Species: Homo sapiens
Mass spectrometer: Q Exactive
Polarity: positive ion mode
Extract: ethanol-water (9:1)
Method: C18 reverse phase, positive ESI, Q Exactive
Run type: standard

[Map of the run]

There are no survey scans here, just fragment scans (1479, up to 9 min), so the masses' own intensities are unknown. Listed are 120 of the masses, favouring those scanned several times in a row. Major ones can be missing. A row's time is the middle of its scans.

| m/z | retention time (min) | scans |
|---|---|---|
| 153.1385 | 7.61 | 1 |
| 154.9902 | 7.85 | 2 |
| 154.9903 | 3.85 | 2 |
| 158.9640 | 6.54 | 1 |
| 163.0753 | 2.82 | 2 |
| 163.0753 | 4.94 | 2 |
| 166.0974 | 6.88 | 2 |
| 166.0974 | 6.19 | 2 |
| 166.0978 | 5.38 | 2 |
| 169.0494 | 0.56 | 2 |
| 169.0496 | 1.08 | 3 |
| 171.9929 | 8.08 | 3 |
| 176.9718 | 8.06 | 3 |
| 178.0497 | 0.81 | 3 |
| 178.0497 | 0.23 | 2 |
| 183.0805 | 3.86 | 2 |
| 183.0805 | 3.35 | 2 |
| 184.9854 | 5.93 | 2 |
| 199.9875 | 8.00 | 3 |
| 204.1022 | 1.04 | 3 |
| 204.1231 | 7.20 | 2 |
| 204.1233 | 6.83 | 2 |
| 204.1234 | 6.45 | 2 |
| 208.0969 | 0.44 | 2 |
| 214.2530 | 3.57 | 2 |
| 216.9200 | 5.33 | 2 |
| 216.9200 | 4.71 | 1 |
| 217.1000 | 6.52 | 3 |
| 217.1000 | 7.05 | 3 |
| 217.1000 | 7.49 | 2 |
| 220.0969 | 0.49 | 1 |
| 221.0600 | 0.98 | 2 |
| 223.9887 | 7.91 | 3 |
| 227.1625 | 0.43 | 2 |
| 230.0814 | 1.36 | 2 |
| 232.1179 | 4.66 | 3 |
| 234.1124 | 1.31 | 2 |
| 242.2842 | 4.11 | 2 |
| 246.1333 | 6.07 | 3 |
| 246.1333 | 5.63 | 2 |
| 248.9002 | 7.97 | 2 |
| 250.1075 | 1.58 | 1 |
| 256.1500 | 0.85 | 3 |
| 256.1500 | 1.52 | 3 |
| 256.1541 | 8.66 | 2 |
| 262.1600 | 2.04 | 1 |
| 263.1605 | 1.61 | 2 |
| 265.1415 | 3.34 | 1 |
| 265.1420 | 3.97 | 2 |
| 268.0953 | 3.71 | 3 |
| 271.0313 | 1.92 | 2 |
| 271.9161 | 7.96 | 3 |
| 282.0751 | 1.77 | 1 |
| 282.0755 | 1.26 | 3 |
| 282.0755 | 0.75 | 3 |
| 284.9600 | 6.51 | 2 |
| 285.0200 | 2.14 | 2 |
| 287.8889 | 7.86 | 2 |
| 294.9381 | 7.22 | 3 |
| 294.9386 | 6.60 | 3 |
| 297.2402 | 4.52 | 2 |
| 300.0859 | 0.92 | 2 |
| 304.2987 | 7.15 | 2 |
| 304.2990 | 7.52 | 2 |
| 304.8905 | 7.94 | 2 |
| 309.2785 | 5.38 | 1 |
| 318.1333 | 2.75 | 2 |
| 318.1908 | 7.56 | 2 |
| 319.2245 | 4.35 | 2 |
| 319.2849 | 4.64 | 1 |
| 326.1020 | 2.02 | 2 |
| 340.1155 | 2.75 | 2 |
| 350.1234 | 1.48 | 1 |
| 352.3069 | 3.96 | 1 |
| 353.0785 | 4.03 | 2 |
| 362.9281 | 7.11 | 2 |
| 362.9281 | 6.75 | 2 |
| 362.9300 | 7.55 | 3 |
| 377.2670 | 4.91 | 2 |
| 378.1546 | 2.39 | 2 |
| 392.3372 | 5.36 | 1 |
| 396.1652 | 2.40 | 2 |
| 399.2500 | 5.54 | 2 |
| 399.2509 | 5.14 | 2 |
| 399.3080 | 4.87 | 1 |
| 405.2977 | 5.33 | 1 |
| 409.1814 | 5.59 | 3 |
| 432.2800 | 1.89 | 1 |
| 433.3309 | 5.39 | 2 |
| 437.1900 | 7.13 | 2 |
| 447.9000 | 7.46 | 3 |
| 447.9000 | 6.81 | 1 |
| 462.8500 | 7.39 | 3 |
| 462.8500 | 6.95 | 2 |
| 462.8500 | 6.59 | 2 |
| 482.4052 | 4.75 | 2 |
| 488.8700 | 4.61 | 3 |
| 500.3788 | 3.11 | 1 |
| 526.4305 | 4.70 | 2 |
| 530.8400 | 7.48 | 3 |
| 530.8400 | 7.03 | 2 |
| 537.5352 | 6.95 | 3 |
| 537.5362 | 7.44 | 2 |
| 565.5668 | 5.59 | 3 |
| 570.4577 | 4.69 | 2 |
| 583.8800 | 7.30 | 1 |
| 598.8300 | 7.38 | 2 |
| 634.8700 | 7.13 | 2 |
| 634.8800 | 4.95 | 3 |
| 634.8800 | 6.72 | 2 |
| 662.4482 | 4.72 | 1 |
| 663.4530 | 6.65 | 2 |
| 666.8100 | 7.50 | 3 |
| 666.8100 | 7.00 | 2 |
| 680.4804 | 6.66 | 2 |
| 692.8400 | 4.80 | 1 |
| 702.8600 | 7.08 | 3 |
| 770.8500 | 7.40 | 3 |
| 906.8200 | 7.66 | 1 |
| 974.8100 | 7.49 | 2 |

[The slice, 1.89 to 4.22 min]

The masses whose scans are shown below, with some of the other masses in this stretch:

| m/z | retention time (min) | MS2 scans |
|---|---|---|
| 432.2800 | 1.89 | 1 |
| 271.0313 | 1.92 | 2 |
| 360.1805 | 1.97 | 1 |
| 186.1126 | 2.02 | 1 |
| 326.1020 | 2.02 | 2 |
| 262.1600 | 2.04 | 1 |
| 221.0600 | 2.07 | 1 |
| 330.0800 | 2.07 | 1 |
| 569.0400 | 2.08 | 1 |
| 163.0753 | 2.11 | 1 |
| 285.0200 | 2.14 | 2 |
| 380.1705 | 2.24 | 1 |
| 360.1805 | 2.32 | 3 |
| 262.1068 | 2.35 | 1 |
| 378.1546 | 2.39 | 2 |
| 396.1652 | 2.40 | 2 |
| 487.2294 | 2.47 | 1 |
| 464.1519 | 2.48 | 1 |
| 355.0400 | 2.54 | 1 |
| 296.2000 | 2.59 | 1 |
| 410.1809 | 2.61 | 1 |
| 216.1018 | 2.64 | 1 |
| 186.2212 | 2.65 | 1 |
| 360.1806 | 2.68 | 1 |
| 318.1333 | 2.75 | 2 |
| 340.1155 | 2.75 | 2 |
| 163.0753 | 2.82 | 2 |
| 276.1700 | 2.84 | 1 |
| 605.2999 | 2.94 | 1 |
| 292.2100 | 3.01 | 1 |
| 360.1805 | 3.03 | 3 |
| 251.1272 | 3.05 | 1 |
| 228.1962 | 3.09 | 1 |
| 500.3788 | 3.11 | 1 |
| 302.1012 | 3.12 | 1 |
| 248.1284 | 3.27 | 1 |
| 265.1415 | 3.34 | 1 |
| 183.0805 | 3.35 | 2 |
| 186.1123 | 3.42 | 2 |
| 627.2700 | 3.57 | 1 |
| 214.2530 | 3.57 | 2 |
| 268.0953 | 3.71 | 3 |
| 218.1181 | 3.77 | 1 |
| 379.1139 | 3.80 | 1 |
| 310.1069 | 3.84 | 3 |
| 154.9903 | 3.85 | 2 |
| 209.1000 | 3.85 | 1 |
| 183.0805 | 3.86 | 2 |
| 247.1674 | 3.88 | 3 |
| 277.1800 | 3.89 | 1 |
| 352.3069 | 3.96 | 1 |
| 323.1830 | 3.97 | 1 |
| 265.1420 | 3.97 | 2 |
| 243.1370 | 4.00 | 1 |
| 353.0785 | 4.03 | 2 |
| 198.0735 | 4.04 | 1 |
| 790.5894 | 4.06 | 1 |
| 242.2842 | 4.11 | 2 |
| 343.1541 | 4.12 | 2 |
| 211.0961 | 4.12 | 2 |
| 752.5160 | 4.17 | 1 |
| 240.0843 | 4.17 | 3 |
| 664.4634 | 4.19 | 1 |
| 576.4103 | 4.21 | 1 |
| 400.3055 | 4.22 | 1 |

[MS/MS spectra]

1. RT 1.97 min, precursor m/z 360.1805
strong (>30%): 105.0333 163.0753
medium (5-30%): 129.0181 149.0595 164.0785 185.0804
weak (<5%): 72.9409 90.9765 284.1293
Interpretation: Likely formula C20H22O5 ([M+NH4]+, ion C20H26NO5+). Class: Benzene and substituted derivatives.
Peaks:
m/z 105.0333 C7H5O+
m/z 129.0181 C5H5O4+
m/z 149.0595 C9H9O2+
m/z 163.0753 C10H11O2+ (C10H15NO3 lost)
m/z 185.0804 C9H13O4+ (C11H13NO lost)

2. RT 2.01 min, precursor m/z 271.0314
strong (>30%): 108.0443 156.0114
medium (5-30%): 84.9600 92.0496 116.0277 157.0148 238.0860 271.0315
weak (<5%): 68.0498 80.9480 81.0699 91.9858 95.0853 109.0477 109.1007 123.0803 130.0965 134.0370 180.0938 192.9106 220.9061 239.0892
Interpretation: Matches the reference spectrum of sulfamethizole. Formula C9H10N4O2S2, ion [M+H]+, structure Cc1nnc(NS(=O)(=O)c2ccc(N)cc2)s1. Stereochemistry is not determined. Belongs to Benzenoids > Benzene and substituted derivatives.
Peaks:
m/z 92.0496 C6H6N+ from *c1ccc(N)cc1
m/z 108.0443 C6H6NO+ (C3H5N3OS2 lost)
m/z 116.0277 C3H6N3S+ (C6H5NO2S lost)
m/z 156.0114 C6H6NO2S+ from *S(=O)(=O)c1ccc(N)cc1
m/z 271.0315 C9H11N4O2S2+ (precursor)

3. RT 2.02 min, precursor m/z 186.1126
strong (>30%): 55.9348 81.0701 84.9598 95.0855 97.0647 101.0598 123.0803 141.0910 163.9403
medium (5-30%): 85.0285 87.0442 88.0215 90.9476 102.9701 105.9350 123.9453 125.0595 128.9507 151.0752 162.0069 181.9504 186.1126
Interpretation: The ion is C9H16NO3+. This ion alone may not settle the call.
Peaks:
m/z 81.0701 C6H9+ (C3H7NO3 lost)
m/z 85.0285 C4H5O2+ (C5H11NO lost)
m/z 87.0442 C4H7O2+ (C5H9NO lost)
m/z 95.0855 C7H11+ (C2H5NO3 lost)
m/z 97.0647 C6H9O+ (C3H7NO2 lost)
m/z 101.0598 C5H9O2+ (C4H7NO lost)
m/z 123.0803 C8H11O+ (CH5NO2 lost)
m/z 125.0595 C7H9O2+ (C2H7NO lost)
m/z 141.0910 C8H13O2+ (CH3NO lost)
m/z 151.0752 C9H11O2+ (H2O + NH3 lost)
m/z 186.1126 C9H16NO3+ (precursor)

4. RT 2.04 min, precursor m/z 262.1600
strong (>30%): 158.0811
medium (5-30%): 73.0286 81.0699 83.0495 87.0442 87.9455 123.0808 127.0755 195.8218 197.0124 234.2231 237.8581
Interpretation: Fragments with one fitting formula: 87.0442 C4H7O2+, 83.0495 C5H7O+, 81.0699 C6H9+, 73.0286 C3H5O2+. No formula scored well. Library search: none.

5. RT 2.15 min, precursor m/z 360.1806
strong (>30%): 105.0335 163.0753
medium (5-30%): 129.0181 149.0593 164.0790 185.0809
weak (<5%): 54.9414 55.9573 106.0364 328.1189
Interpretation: Likely formula C20H22O5 ([M+NH4]+, ion C20H26NO5+). Class: Benzene and substituted derivatives.
Peaks:
m/z 105.0335 C7H5O+
m/z 129.0181 C5H5O4+
m/z 149.0593 C9H9O2+
m/z 163.0753 C10H11O2+ (C10H15NO3 lost)
m/z 185.0809 C9H13O4+ (C11H13NO lost)

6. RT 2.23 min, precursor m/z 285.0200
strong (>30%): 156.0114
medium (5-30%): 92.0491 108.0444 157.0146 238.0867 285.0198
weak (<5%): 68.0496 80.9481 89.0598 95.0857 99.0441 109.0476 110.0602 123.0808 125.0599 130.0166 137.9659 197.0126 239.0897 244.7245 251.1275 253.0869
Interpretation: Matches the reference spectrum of Sulfachloropyridazine. Formula C10H9ClN4O2S, ion [M+H]+, structure c1cc(S(=O)(=O)Nc2ccc(Cl)nn2)ccc1N. The spectrum does not separate it from Sulfaclozine (Nc1ccc(S(=O)(=O)Nc2cncc(Cl)n2)cc1). (Benzene and substituted derivatives).
Peaks:
m/z 92.0491 C6H6N+ (C4H4ClN3O2S lost)
m/z 108.0444 C6H6NO+ (C4H4ClN3OS lost)
m/z 110.0602 C6H8NO+ (C4H2ClN3OS lost)
m/z 130.0166 C4H5ClN3+ (C6H5NO2S lost)
m/z 156.0114 C6H6NO2S+ (C4H4ClN3 lost)
m/z 285.0198 C10H10ClN4O2S+ (precursor)

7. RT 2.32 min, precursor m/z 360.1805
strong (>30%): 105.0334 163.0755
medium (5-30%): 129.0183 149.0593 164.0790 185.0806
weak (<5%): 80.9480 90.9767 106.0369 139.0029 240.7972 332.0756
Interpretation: Likely formula C20H22O5 ([M+NH4]+, ion C20H26NO5+). Class: Benzene and substituted derivatives.
Peaks:
m/z 105.0334 C7H5O+
m/z 129.0183 C5H5O4+
m/z 149.0593 C9H9O2+
m/z 163.0755 C10H11O2+ (C10H15NO3 lost)
m/z 185.0806 C9H13O4+ (C11H13NO lost)

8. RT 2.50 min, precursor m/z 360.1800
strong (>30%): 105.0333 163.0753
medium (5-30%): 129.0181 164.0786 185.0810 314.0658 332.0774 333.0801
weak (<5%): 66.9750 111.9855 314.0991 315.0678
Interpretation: Likely formula C20H22O5 ([M+NH4]+, ion C20H26NO5+). Class: Benzene and substituted derivatives.
Peaks:
m/z 105.0333 C7H5O+
m/z 129.0181 C5H5O4+
m/z 163.0753 C10H11O2+ (C10H15NO3 lost)
m/z 185.0810 C9H13O4+ (C11H13NO lost)

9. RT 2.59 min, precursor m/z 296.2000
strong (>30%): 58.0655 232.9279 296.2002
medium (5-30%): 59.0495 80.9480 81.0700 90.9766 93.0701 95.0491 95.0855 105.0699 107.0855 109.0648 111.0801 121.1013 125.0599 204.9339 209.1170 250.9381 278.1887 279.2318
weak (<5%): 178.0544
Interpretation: Fragments with one fitting formula: 121.1013 C9H13+, 107.0855 C8H11+, 105.0699 C8H9+, 95.0855 C7H11+, 93.0701 C7H9+, 81.0700 C6H9+, 59.0495 C3H7O+, 58.0655 C3H8N+. No formula scored well. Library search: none.

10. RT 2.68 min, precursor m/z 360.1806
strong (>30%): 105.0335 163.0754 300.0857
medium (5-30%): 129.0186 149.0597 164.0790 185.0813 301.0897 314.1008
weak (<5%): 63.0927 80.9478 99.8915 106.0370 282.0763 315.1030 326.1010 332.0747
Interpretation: Likely formula C20H22O5 ([M+NH4]+, ion C20H26NO5+). Class: Benzene and substituted derivatives.
Peaks:
m/z 105.0335 C7H5O+
m/z 129.0186 C5H5O4+
m/z 149.0597 C9H9O2+
m/z 163.0754 C10H11O2+ (C10H15NO3 lost)
m/z 185.0813 C9H13O4+ (C11H13NO lost)

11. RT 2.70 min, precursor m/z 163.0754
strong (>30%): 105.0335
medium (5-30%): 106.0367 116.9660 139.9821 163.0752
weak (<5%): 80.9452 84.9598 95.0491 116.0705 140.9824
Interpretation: The ion is C10H11O2+. Possibly formed in the source.
Peaks:
m/z 105.0335 C7H5O+ (C3H6O lost)
m/z 163.0752 C10H11O2+ (precursor)

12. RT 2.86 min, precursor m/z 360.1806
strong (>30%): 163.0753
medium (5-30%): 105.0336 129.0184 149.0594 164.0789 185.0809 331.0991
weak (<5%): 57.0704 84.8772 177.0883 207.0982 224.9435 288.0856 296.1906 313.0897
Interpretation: Likely formula C20H22O5 ([M+NH4]+, ion C20H26NO5+). Class: Benzene and substituted derivatives.
Peaks:
m/z 105.0336 C7H5O+
m/z 129.0184 C5H5O4+
m/z 149.0594 C9H9O2+
m/z 163.0753 C10H11O2+ (C10H15NO3 lost)
m/z 185.0809 C9H13O4+ (C11H13NO lost)

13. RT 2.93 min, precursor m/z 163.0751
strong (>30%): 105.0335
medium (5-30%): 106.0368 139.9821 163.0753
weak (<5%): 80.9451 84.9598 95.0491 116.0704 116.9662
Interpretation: The ion is C10H11O2+. Possibly formed in the source.
Peaks:
m/z 105.0335 C7H5O+ (C3H6O lost)
m/z 163.0753 C10H11O2+ (precursor)

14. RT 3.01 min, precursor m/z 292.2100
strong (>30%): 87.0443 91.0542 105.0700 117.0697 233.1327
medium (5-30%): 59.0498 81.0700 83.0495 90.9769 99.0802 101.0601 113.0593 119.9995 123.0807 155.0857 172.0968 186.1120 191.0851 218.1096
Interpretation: Fragments with one fitting formula: 117.0697 C9H9+, 105.0700 C8H9+, 91.0542 C7H7+, 87.0443 C4H7O2+, 83.0495 C5H7O+, 81.0700 C6H9+, 59.0498 C3H7O+. No formula scored well. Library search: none.

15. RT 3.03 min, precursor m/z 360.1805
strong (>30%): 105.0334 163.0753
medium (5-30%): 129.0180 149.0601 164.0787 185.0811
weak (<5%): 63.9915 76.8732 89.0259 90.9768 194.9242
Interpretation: Likely formula C20H22O5 ([M+NH4]+, ion C20H26NO5+). Class: Benzene and substituted derivatives.
Peaks:
m/z 105.0334 C7H5O+
m/z 129.0180 C5H5O4+
m/z 149.0601 C9H9O2+
m/z 163.0753 C10H11O2+ (C10H15NO3 lost)
m/z 185.0811 C9H13O4+ (C11H13NO lost)

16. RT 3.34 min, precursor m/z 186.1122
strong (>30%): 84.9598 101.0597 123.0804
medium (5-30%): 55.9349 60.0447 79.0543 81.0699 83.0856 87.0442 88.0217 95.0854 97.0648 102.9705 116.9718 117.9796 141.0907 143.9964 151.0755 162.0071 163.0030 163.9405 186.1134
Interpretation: Likely formula C9H15NO3 ([M+H]+, ion C9H16NO3+).
Peaks:
m/z 60.0447 C2H6NO+ (C7H10O2 lost)
m/z 79.0543 C6H7+ (C3H9NO3 lost)
m/z 81.0699 C6H9+ (C3H7NO3 lost)
m/z 83.0856 C6H11+ (C3H5NO3 lost)
m/z 87.0442 C4H7O2+ (C5H9NO lost)
m/z 95.0854 C7H11+ (C2H5NO3 lost)
m/z 97.0648 C6H9O+ (C3H7NO2 lost)
m/z 101.0597 C5H9O2+ (C4H7NO lost)
m/z 123.0804 C8H11O+ (CH5NO2 lost)
m/z 141.0907 C8H13O2+ (CH3NO lost)
m/z 151.0755 C9H11O2+ (H2O + NH3 lost)
m/z 186.1134 C9H16NO3+ (precursor)

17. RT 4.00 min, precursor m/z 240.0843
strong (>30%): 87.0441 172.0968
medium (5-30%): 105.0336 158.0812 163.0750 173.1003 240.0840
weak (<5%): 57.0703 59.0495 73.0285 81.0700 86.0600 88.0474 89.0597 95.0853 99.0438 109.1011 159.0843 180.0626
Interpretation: Likely formula C9H15NO5 ([M+Na]+, ion C9H15NNaO5+). This ion alone may not settle the call.
Peaks:
m/z 73.0285 C3H5O2+ (C6H10NNaO3 lost)
m/z 86.0600 C4H8NO+ (C5H7NaO4 lost)
m/z 87.0441 C4H7O2+ (C5H8NNaO3 lost)
m/z 105.0336 C7H5O+
m/z 158.0812 C7H12NO3+ (C2H3NaO2 lost)
m/z 172.0968 C8H14NO3+ (CHNaO2 lost)
m/z 240.0840 C9H15NNaO5+ (precursor)

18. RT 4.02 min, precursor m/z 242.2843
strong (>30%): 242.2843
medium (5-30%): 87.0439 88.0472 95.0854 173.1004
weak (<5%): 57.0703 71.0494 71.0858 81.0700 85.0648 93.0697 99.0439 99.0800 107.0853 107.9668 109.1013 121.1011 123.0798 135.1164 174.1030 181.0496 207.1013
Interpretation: Best ion formula, uncertain: C16H36N+.

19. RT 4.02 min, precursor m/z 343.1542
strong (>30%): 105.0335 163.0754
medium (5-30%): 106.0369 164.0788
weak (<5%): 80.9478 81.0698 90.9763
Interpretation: Tentatively Di(propylene glycol) dibenzoate, CC(COCC(C)OC(=O)c1ccccc1)OC(=O)c1ccccc1 (C20H22O5, [M+H]+). Class: Benzene and substituted derivatives.
Chance of each structure for C20H22O5 [M+H]+:
61% Di(propylene glycol) dibenzoate, CC(COCC(C)OC(=O)c1ccccc1)OC(=O)c1ccccc1
11% 2-(2-benzoyloxypropoxy)propyl benzoate, CC(COC(=O)c1ccccc1)OCC(C)OC(=O)c1ccccc1
10% 3-(3-benzoyloxypropoxy)propyl benzoate, O=C(OCCCOCCCOC(=O)c1ccccc1)c1ccccc1
9% 2-(1-benzoyloxypropan-2-yloxy)propyl benzoate, CC(COC(=O)c1ccccc1)OC(C)COC(=O)c1ccccc1
9% other
Peaks:
m/z 105.0335 C7H5O+
m/z 163.0754 C10H11O2+ (C10H12O3 lost)

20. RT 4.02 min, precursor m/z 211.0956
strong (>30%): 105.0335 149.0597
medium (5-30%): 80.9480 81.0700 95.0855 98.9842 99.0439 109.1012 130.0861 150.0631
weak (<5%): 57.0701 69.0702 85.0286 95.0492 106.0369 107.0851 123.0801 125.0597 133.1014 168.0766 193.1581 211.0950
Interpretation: Tentatively 2-(2-Hydroxyethoxy)ethyl benzoate, O=C(OCCOCCO)c1ccccc1 or a related isomer (C11H14O4, [M+H]+). Class: Benzene and substituted derivatives.
Chance of each structure for C11H14O4 [M+H]+:
42% 2-(2-Hydroxyethoxy)ethyl benzoate, O=C(OCCOCCO)c1ccccc1
58% other
Peaks:
m/z 81.0700 C6H9+ (C5H6O4 lost)
m/z 95.0855 C7H11+ (C4H4O4 lost)
m/z 99.0439 C5H7O2+ (C6H8O2 lost)
m/z 105.0335 C7H5O+ (C4H10O3 lost)
m/z 109.1012 C8H13+ (C3H2O4 lost)
m/z 149.0597 C9H9O2+ (C2H6O2 lost)
m/z 211.0950 C11H15O4+ (precursor)

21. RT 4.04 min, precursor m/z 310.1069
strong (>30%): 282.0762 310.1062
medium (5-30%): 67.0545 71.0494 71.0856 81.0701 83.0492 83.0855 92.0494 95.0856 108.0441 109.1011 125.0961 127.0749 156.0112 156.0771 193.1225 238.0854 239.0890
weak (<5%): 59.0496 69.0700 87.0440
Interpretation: Best ion formula, uncertain: C18H16NO4+.
Chance of each structure for C18H15NO4 [M+H]+:
7% ethyl 4-(1,3-dioxo-4H-isoquinolin-2-yl)benzoate, CCOC(=O)c1ccc(N2C(=O)Cc3ccccc3C2=O)cc1
3% ethyl 4-[(2-oxochromen-4-yl)amino]benzoate, CCOC(=O)c1ccc(Nc2cc(=O)oc3ccccc23)cc1
90% other
Peaks:
m/z 59.0496 C3H7O+
m/z 67.0545 C5H7+
m/z 69.0700 C5H9+
m/z 71.0494 C4H7O+
m/z 81.0701 C6H9+
m/z 83.0492 C5H7O+
m/z 87.0440 C4H7O2+
m/z 92.0494 C6H6N+
m/z 108.0441 C6H6NO+
m/z 238.0854 C15H12NO2+ (C3H4O2 lost)
m/z 282.0762 C16H12NO4+ (C2H4 lost)
m/z 310.1062 C18H16NO4+ (precursor)

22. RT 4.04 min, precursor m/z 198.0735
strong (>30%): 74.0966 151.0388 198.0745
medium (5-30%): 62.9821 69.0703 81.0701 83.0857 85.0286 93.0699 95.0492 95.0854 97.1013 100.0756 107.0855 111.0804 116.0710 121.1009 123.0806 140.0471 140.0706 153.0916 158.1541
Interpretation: Best ion formula, uncertain: C7H13NNaO4+.
Peaks:
m/z 69.0703 C5H9+ (C2H4NNaO4 lost)
m/z 74.0966 C4H12N+ (C3HNaO4 lost)
m/z 81.0701 C6H9+ (CH4NNaO4 lost)
m/z 83.0857 C6H11+ (CH2NNaO4 lost)
m/z 85.0286 C4H5O2+ (C3H8NNaO2 lost)
m/z 93.0699 C7H9+
m/z 95.0492 C6H7O+
m/z 95.0854 C7H11+ (H2NNaO4 lost)
m/z 100.0756 C5H10NO+ (C2H3NaO3 lost)
m/z 111.0804 C7H11O+ (H2NNaO3 lost)
m/z 116.0710 C5H10NO2+ (C2H3NaO2 lost)
m/z 140.0471 C7H8O3+•
m/z 140.0706 C7H10NO2+
m/z 198.0745 C7H13NNaO4+ (precursor)

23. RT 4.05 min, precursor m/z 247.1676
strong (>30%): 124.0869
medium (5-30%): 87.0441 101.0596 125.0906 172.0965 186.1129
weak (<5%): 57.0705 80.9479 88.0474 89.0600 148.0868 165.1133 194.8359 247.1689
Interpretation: Best ion formula, uncertain: C12H19N6+. The call may need more than this one scan.
Peaks:
m/z 124.0869 C6H10N3+ (C6H9N3 lost)
m/z 247.1689 C12H19N6+ (precursor)

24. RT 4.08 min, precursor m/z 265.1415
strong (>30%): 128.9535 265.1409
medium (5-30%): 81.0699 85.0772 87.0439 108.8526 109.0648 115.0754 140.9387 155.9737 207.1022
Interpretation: Fragments with one fitting formula: 87.0439 C4H7O2+, 81.0699 C6H9+. No formula scored well. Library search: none.

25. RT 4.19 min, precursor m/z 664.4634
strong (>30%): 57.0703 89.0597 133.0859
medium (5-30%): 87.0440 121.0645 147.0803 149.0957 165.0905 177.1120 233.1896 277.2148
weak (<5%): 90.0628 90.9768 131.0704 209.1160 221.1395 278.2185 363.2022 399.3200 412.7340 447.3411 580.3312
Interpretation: Likely formula C34H62O11 ([M+NH4]+, ion C34H66NO11+).
Chance of each structure for C34H62O11 [M+NH4]+:
48% Oxtoxynol-10, CC(C)(C)CC(C)(C)c1ccc(OCCOCCOCCOCCOCCOCCOCCOCCOCCOCCO)cc1
10% CCCCCCCCc1ccc(OCCOCCOCCOCCOCCOCCOCCOCCOCCOCCO)cc1
42% other
Peaks:
m/z 57.0703 C4H9+
m/z 87.0440 C4H7O2+
m/z 89.0597 C4H9O2+
m/z 121.0645 C8H9O+
m/z 131.0704 C6H11O3+
m/z 133.0859 C6H13O3+
m/z 147.0803 C10H11O+
m/z 149.0957 C10H13O+
m/z 165.0905 C10H13O2+
m/z 177.1120 C8H17O4+
m/z 209.1160 C12H17O3+
m/z 233.1896 C16H25O+
m/z 277.2148 C18H29O2+

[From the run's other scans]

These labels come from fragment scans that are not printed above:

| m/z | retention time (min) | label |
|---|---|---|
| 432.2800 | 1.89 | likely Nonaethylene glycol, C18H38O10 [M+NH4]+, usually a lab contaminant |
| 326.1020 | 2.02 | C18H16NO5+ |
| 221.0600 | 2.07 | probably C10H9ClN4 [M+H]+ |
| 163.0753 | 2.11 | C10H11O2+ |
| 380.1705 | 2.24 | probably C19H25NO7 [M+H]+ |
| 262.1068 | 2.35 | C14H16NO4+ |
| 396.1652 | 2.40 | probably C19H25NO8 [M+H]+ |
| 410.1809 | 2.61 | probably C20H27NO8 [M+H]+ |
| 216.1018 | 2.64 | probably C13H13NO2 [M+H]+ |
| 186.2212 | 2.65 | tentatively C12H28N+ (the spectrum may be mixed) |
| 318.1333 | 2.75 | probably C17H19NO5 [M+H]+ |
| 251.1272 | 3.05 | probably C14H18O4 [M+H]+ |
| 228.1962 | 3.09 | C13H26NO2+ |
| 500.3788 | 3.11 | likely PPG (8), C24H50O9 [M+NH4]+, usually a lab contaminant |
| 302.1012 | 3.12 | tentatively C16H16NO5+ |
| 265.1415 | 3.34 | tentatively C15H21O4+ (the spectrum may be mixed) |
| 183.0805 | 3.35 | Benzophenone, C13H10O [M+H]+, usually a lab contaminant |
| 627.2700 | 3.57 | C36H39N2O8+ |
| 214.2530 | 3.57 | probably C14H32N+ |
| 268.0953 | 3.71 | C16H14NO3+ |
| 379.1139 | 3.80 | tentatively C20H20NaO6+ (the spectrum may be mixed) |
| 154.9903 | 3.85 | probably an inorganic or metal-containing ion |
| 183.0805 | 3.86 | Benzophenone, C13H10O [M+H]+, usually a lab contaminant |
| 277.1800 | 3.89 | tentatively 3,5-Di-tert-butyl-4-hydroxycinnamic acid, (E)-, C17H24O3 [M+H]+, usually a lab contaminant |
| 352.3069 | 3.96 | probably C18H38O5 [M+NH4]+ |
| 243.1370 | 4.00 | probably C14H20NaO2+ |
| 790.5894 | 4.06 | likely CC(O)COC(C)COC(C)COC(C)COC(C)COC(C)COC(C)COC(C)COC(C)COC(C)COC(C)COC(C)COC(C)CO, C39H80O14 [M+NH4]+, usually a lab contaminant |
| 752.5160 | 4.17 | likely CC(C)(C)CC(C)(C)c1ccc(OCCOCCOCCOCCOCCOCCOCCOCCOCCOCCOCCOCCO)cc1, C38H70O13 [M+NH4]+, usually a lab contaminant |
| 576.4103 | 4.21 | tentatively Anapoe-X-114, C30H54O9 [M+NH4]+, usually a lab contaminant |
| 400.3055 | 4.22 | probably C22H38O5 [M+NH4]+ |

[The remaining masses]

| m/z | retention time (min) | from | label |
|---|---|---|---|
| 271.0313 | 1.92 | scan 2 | putatively sulfamethizole, C9H10N4O2S2 [M+H]+, often an added standard |
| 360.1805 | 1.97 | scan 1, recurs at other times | probably C20H22O5 [M+NH4]+ (perhaps background, or a peak's tail) |
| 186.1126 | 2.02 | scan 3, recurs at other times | probably C9H16NO3+ (perhaps background, or a peak's tail) |
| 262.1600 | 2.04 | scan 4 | unknown |
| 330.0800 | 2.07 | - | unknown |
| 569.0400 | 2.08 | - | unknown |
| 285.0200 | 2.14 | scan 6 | putatively Sulfachloropyridazine or an isomer, C10H9ClN4O2S [M+H]+, often an added standard |
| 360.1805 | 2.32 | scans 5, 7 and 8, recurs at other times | probably C20H22O5 [M+NH4]+ (perhaps background, or a peak's tail) |
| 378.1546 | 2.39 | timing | probably [M+H-H2O]+ of the molecule that gives 396.1652 (C19H25NO8) |
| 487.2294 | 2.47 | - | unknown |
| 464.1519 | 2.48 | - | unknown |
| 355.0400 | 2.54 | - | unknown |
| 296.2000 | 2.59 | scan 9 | unknown |
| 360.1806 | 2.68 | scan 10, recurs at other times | probably C20H22O5 [M+NH4]+ (perhaps background, or a peak's tail) |
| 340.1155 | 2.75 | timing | probably [M+Na]+ of the molecule that gives 318.1333 (C17H19NO5) |
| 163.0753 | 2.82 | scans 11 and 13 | C10H11O2+ |
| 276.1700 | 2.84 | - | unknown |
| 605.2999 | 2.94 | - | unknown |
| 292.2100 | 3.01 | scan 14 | unknown |
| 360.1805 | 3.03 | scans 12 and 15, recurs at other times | probably C20H22O5 [M+NH4]+ (perhaps background, or a peak's tail) |
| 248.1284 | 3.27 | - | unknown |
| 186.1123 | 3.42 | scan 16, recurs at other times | probably C9H15NO3 [M+H]+ (perhaps background, or a peak's tail) |
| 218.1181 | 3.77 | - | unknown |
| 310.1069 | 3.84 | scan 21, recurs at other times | tentatively C18H16NO4+ (perhaps background, or a peak's tail) |
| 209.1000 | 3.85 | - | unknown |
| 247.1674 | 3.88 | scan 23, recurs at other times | tentatively C12H19N6+ (perhaps background, or a peak's tail) |
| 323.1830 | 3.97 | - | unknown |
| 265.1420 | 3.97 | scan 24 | unknown |
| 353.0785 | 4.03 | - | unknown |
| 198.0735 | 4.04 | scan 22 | tentatively C7H13NNaO4+ |
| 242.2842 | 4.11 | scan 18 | tentatively C16H36N+ |
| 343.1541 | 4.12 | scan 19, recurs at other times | tentatively Di(propylene glycol) dibenzoate, C20H22O5 [M+H]+, usually a lab contaminant (perhaps background, or a peak's tail) |
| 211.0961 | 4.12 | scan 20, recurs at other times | tentatively 2-(2-Hydroxyethoxy)ethyl benzoate or an isomer, C11H14O4 [M+H]+, usually a lab contaminant (perhaps background, or a peak's tail) |
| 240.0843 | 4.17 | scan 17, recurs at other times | probably C9H15NO5 [M+Na]+ (perhaps background, or a peak's tail) |
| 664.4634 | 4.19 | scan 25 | probably C34H62O11 [M+NH4]+, in a PEG-type series, so probably a contaminant |

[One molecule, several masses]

- At 2.40 min, 2 masses probably come from one molecule, C19H25NO8: 396.1652 [M+H]+ and 378.1546 [M+H-H2O]+.
- At 2.75 min, 2 masses probably come from one molecule, C17H19NO5: 318.1333 [M+H]+ and 340.1155 [M+Na]+.